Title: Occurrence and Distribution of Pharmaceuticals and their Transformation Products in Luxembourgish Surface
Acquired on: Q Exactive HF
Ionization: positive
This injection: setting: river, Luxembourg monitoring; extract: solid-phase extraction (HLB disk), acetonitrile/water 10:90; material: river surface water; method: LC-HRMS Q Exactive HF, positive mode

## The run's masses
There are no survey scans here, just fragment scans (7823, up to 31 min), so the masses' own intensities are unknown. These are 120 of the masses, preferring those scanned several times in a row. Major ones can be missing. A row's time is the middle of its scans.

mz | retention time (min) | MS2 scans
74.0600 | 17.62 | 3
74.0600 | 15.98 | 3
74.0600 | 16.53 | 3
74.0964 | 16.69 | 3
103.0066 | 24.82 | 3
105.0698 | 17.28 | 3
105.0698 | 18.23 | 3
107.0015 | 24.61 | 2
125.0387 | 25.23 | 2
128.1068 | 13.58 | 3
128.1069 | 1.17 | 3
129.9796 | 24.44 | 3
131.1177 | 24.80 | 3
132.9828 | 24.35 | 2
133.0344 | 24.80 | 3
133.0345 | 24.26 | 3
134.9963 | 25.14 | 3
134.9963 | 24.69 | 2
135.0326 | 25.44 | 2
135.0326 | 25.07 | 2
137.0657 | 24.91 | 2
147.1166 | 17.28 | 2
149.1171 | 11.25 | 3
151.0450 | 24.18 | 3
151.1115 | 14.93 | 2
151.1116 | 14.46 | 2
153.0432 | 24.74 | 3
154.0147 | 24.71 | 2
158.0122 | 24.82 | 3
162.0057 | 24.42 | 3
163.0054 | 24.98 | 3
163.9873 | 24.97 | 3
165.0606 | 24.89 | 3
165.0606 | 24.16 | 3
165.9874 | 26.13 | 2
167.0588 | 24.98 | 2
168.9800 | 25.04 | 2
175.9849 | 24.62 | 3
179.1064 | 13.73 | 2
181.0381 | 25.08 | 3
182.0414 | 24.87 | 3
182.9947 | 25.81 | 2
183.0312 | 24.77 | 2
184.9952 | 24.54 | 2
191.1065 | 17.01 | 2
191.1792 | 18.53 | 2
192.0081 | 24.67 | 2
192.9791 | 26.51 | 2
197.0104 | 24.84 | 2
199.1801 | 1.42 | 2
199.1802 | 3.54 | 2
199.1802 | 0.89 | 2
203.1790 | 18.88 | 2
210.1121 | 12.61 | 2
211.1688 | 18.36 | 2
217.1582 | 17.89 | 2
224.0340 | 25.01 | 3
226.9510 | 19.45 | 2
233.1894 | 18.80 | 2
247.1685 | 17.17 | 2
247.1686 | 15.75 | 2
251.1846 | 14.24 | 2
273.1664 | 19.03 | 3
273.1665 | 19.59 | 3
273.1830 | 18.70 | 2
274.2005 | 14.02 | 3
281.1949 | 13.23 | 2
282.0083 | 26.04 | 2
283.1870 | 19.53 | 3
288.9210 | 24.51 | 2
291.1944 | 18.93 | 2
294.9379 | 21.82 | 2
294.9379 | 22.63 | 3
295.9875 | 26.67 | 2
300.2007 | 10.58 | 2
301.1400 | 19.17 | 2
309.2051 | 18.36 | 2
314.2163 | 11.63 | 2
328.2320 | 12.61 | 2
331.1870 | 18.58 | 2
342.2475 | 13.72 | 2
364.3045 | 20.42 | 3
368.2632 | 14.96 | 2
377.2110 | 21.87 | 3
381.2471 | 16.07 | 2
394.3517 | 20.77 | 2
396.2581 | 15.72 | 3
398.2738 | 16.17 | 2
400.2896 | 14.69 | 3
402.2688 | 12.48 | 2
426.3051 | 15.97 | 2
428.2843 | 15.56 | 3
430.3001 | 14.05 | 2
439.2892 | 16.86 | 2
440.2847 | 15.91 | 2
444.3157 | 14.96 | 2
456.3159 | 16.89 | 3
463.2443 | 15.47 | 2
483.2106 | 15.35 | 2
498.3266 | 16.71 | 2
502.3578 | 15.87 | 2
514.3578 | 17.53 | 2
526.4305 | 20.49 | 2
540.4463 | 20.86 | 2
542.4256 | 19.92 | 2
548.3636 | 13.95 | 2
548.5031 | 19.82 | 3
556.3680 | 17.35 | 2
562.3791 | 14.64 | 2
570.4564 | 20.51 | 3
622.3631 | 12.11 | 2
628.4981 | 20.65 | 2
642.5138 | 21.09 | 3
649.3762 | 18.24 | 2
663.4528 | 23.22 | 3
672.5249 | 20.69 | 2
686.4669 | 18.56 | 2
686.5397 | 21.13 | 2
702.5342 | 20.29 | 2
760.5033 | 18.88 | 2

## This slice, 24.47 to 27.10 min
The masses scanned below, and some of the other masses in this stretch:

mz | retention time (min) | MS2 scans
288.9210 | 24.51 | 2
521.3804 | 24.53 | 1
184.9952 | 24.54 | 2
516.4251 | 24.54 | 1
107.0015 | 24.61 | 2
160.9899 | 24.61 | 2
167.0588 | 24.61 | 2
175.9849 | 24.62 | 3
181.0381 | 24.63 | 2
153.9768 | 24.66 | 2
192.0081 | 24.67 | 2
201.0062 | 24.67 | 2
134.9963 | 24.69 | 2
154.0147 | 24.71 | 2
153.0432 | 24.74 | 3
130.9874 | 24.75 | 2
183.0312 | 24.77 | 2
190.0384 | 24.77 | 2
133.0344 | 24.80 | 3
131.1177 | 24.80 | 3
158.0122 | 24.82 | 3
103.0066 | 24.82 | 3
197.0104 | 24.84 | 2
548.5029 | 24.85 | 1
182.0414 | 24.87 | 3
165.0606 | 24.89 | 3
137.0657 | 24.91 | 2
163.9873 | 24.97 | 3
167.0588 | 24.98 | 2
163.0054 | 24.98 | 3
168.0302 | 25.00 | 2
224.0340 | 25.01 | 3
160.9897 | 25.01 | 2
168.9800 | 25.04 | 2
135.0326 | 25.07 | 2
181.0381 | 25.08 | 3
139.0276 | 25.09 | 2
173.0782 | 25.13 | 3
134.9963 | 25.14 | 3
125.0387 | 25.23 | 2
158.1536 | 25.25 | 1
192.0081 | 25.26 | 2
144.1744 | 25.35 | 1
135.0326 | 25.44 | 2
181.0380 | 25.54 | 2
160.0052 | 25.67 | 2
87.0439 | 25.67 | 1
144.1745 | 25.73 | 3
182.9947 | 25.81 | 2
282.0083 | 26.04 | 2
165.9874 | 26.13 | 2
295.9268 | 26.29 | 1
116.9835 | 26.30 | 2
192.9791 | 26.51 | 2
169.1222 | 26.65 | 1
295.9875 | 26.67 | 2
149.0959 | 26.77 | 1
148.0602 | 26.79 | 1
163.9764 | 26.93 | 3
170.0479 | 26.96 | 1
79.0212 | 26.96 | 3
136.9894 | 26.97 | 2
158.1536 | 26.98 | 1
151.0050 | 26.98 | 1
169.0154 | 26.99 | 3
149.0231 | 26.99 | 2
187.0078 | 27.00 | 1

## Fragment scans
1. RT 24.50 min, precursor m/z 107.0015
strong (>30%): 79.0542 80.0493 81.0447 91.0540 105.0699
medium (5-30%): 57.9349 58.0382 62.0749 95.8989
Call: No confident formula. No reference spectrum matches.

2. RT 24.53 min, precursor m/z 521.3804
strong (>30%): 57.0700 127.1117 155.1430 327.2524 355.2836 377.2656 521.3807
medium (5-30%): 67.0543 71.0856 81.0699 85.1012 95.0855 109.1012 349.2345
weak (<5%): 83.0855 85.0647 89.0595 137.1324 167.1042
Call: Ion C29H54NaO6+, likely [M+Na]+ of C29H54O6; structure open.
Peak formulas, by exact mass: 57.0700 C4H9+; 67.0543 C5H7+; 71.0856 C5H11+; 81.0699 C6H9+; 85.1012 C6H13+; 95.0855 C7H11+; 109.1012 C8H13+; 127.1117 C8H15O+; 137.1324 C10H17+; 155.1430 C10H19O+; 327.2524 C19H35O4+; 349.2345 C19H34NaO4+; 377.2656 C21H38NaO4+; 521.3807 C29H54NaO6+ (precursor)

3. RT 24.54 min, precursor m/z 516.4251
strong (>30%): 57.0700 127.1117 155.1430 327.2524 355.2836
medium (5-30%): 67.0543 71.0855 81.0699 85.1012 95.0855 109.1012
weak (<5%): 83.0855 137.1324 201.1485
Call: Elutes with scan 2, and the two masses fit one molecule, C29H54O6, as [M+Na]+ there and [M+NH4]+ here. That would make the ion C29H58NO6+.
Peak formulas, by exact mass: 57.0700 C4H9+; 67.0543 C5H7+; 71.0855 C5H11+; 81.0699 C6H9+; 85.1012 C6H13+; 95.0855 C7H11+; 109.1012 C8H13+; 127.1117 C8H15O+; 155.1430 C10H19O+; 327.2524 C19H35O4+; 355.2836 C21H39O4+

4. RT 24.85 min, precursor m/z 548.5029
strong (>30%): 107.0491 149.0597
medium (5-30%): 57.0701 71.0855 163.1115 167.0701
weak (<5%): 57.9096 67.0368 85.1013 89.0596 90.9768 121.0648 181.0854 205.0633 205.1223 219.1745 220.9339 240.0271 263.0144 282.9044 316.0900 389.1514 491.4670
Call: Irganox 1076, CCCCCCCCCCCCCCCCCCOC(=O)CCc1cc(C(C)(C)C)c(O)c(C(C)(C)C)c1 or a close isomer (C35H62O3, [M+NH4]+).
Chance of each structure for C35H62O3 [M+NH4]+: Irganox 1076, CCCCCCCCCCCCCCCCCCOC(=O)CCc1cc(C(C)(C)C)c(O)c(C(C)(C)C)c1 41%; not listed 59%
Peak formulas, by exact mass: 57.0701 C4H9+; 71.0855 C5H11+; 107.0491 C7H7O+; 149.0597 C9H9O2+; 163.1115 C11H15O+; 167.0701 C9H11O3+; 205.1223 C13H17O2+

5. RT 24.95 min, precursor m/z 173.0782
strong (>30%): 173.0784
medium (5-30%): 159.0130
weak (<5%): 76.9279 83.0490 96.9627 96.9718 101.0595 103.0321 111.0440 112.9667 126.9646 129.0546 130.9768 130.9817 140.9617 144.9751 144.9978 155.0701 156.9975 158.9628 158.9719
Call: Tentative composition C6H14NaO4+. This ion alone may not settle the call.

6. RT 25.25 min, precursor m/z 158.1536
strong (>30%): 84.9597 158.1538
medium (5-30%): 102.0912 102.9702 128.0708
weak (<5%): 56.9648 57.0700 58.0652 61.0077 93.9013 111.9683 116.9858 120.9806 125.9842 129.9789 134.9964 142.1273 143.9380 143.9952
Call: Tentative composition C9H20NO+. The call may need more than this one scan.

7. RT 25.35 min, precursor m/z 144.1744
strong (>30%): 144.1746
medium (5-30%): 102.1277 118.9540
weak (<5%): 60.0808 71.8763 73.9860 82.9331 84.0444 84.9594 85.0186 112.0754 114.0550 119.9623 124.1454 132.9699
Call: Ion C9H22N+, likely [M+H]+ of C9H21N; structure open.

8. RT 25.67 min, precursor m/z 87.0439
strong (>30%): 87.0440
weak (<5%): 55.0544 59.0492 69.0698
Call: The ion is C4H7O2+. This ion alone may not settle the call.

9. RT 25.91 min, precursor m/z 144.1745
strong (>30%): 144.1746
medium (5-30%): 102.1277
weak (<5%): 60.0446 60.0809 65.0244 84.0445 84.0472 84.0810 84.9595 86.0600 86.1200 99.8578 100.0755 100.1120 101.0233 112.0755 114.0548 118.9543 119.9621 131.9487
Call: Ion C9H22N+, likely [M+H]+ of C9H21N; structure open.
Chance of each structure for C9H21N [M+H]+: Tripropylamine, CCCN(CCC)CCC 57%; not listed 43%
Peak formulas, by exact mass: 60.0809 C3H10N+; 100.1120 C6H14N+; 102.1277 C6H16N+; 144.1746 C9H22N+ (precursor)

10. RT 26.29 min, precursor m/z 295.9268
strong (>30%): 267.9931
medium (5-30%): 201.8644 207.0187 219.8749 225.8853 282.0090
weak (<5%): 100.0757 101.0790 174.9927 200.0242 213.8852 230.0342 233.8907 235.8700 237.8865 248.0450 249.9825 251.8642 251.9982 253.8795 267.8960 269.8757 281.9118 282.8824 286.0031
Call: Reads as metal adduct ion.

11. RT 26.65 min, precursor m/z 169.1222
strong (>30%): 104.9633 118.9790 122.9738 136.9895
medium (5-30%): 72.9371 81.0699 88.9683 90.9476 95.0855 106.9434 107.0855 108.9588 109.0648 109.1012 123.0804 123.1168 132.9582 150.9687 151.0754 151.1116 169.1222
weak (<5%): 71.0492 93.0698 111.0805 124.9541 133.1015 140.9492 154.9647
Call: Ion C10H17O2+, likely [M+H]+ of C10H16O2; structure open. Much of the strong signal is not assigned to this ion.

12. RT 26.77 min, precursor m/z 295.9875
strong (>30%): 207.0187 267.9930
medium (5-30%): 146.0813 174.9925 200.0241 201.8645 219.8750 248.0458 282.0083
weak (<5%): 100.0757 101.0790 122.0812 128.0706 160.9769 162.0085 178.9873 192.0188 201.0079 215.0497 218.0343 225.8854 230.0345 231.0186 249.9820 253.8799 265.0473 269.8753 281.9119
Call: Mass differences fit CO to 267.9930. No confident formula. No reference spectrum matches.

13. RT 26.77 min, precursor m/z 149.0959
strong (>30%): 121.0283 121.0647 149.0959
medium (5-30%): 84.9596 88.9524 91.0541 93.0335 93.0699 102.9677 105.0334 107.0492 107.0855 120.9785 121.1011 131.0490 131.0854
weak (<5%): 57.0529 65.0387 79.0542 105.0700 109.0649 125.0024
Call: The ion is C10H13O+.
Peak formulas, by exact mass: 65.0387 C5H5+; 79.0542 C6H7+; 91.0541 C7H7+; 93.0335 C6H5O+; 93.0699 C7H9+; 105.0334 C7H5O+; 105.0700 C8H9+; 107.0492 C7H7O+; 107.0855 C8H11+; 109.0649 C7H9O+; 121.0647 C8H9O+; 121.1011 C9H13+; 131.0854 C10H11+; 149.0959 C10H13O+ (precursor)

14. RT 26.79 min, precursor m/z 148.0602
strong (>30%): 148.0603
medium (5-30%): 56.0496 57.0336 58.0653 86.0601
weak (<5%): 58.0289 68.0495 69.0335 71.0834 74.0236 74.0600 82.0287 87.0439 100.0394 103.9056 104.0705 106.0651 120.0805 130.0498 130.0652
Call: Ion C5H10NO4+, likely [M+H]+ of C5H9NO4; structure open.
Chance of each structure for C5H9NO4 [M+H]+: 4,4-bis(hydroxymethyl)-1,3-oxazolidin-2-one, O=C1NC(CO)(CO)CO1 6%; 5-[(1R)-1,2-dihydroxyethyl]-1,3-oxazolidin-2-one, O=C1NCC(C(O)CO)O1 4%; 4,5-bis(hydroxymethyl)-1,3-oxazolidin-2-one, O=C1NC(CO)C(CO)O1 4%; 5,5-bis(hydroxymethyl)-1,3-oxazolidin-2-one, O=C1NCC(CO)(CO)O1 3%; not listed 83%
Peak formulas, by exact mass: 56.0496 C3H6N+; 57.0336 C3H5O+; 58.0289 C2H4NO+; 58.0653 C3H8N+; 68.0495 C4H6N+; 69.0335 C4H5O+; 74.0236 C2H4NO2+; 74.0600 C3H8NO+; 82.0287 C4H4NO+; 86.0601 C4H8NO+; 87.0439 C4H7O2+; 100.0394 C4H6NO2+; 104.0705 C4H10NO2+; 130.0498 C5H8NO3+; 148.0603 C5H10NO4+ (precursor)

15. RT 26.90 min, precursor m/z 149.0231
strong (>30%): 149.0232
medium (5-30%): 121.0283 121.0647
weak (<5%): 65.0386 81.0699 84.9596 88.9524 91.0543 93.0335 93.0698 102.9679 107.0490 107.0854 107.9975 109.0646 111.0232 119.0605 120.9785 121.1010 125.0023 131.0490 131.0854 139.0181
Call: The ion is C8H5O3+. A better scan would help confirm this.

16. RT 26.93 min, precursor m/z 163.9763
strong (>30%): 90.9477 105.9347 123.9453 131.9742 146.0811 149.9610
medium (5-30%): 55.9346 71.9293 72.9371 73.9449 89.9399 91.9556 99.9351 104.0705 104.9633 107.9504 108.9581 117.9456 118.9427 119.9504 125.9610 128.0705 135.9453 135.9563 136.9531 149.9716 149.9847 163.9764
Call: Reads as inorganic or metal-containing ion.

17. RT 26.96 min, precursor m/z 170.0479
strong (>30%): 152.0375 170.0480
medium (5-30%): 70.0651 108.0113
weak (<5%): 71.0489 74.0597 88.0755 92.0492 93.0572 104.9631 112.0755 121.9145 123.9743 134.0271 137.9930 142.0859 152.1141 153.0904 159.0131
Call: Tentatively 2-(2-hydroxyethylamino)ethanesulfonic acid, O=S(=O)(O)CCNCCO or a related isomer (C4H11NO4S, [M+H]+).
Chance of each structure for C4H11NO4S [M+H]+: 2-(2-hydroxyethylamino)ethanesulfonic acid, O=S(=O)(O)CCNCCO 45%; not listed 55%
Peak formulas, by exact mass: 70.0651 C4H8N+; 108.0113 C2H6NO2S+; 152.0375 C4H10NO3S+; 170.0480 C4H12NO4S+ (precursor)

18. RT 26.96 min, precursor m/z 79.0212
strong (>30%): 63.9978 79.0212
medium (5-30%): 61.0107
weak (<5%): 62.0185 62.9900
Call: Dimethyl sulfoxide, C[S+](C)[O-]; C2H6OS, [M+H]+. No standard was run.
Chance of each structure for C2H6OS [M+H]+: Dimethyl sulfoxide, C[S+](C)[O-] 90%; not listed 10%
Peak formulas, by exact mass: 61.0107 C2H5S+; 79.0212 C2H7OS+ (precursor)

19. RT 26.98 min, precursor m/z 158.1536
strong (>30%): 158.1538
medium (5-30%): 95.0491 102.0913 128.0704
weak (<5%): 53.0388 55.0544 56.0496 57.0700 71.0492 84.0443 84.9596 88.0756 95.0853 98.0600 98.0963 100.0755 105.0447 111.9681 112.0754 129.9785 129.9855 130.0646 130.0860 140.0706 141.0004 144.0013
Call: Tentative composition C9H20NO+. The call may need more than this one scan.

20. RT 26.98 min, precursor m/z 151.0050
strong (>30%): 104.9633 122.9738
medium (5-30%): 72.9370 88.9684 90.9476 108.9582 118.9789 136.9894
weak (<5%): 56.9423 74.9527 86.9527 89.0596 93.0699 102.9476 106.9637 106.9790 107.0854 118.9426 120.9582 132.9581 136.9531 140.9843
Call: Reads as inorganic or metal-containing ion.

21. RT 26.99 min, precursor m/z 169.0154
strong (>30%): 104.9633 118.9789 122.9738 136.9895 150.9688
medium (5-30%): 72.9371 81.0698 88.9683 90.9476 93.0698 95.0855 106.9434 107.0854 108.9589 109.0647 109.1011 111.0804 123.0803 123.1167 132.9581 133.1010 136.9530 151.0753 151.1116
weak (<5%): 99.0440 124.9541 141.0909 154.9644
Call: Likely iron adduct ion: FeC3H13O4+.

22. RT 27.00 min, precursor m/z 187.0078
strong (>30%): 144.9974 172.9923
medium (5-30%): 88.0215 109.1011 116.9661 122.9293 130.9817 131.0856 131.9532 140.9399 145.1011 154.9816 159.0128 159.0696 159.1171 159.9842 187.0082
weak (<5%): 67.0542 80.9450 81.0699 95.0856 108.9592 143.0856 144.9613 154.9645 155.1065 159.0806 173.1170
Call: Mass differences fit C2H2O to 144.9974. No confident formula. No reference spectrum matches.

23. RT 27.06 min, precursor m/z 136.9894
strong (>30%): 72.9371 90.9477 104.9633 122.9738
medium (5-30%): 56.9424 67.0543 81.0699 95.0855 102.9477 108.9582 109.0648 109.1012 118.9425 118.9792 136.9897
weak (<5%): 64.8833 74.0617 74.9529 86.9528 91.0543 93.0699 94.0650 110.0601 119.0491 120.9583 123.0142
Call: Reads as inorganic or metal-containing ion.

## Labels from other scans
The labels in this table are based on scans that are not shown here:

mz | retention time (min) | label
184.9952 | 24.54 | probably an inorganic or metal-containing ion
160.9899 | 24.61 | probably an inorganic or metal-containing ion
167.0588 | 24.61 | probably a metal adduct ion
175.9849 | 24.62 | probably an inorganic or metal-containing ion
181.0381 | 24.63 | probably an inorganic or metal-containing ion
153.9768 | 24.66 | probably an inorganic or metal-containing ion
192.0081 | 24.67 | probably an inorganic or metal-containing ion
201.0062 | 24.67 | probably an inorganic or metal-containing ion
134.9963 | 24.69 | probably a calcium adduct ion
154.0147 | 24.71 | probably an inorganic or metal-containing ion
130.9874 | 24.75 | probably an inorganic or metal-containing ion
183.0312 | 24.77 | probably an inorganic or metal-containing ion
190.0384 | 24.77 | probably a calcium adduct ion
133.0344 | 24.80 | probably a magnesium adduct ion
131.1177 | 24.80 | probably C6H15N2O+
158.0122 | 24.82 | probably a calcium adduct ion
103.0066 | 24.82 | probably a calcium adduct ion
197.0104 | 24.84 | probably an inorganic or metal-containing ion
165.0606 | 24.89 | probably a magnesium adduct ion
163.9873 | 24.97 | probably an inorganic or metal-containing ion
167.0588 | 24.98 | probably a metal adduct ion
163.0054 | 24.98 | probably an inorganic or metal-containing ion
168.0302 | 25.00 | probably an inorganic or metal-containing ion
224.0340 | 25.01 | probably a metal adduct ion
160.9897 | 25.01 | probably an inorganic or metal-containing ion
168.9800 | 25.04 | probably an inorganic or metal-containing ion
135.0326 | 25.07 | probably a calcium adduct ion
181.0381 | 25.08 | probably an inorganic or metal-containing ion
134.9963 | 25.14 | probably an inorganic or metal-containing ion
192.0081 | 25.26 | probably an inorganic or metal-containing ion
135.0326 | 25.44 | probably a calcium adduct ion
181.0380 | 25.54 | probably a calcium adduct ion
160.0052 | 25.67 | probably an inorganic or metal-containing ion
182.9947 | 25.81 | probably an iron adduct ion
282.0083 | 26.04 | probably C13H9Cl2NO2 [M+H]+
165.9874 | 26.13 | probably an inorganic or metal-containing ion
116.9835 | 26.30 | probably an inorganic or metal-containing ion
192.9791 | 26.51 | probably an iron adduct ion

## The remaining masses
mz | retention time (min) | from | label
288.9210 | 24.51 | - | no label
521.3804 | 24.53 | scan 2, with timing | probably [M+Na]+ of the molecule that gives 516.4251 (C29H54O6)
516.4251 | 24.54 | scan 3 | probably C29H54O6 [M+NH4]+
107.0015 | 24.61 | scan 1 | no label
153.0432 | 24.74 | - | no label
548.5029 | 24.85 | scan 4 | Irganox 1076 or an isomer, C35H62O3 [M+NH4]+, usually a lab contaminant
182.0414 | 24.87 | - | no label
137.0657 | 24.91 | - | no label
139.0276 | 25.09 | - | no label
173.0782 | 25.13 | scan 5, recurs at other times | tentatively C6H14NaO4+ (perhaps background, or a peak's tail)
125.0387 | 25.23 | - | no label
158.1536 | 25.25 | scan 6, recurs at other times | tentatively C9H20NO+ (perhaps background, or a peak's tail)
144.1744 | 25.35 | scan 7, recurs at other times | probably C9H21N [M+H]+ (perhaps background, or a peak's tail)
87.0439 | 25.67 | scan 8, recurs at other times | probably C4H7O2+ (perhaps background, or a peak's tail)
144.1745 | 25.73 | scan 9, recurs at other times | probably C9H21N [M+H]+ (perhaps background, or a peak's tail)
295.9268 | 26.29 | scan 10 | probably a metal adduct ion
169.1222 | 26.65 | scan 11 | probably C10H16O2 [M+H]+ (the spectrum may be mixed)
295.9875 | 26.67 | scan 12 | no label
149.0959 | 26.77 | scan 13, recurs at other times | C10H13O+ (perhaps background, or a peak's tail)
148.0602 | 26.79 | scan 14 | probably C5H9NO4 [M+H]+
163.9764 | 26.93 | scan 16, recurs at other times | probably an inorganic or metal-containing ion (perhaps background, or a peak's tail)
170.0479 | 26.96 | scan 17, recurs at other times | tentatively 2-(2-hydroxyethylamino)ethanesulfonic acid or an isomer, C4H11NO4S [M+H]+ (perhaps background, or a peak's tail)
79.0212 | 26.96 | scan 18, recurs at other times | Dimethyl sulfoxide, C2H6OS [M+H]+, usually a lab contaminant (perhaps background, or a peak's tail)
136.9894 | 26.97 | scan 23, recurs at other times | probably an inorganic or metal-containing ion (perhaps background, or a peak's tail)
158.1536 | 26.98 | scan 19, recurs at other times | tentatively C9H20NO+ (perhaps background, or a peak's tail)
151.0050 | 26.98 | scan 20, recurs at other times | probably an inorganic or metal-containing ion (perhaps background, or a peak's tail)
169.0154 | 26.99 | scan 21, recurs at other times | probably an iron adduct ion (perhaps background, or a peak's tail)
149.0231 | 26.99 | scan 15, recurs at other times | probably C8H5O3+ (perhaps background, or a peak's tail)
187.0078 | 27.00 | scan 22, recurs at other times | no label (perhaps background, or a peak's tail)

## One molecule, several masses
- At 24.54 min, 2 masses probably come from one molecule, C29H54O6: 516.4251 [M+NH4]+ and 521.3804 [M+Na]+.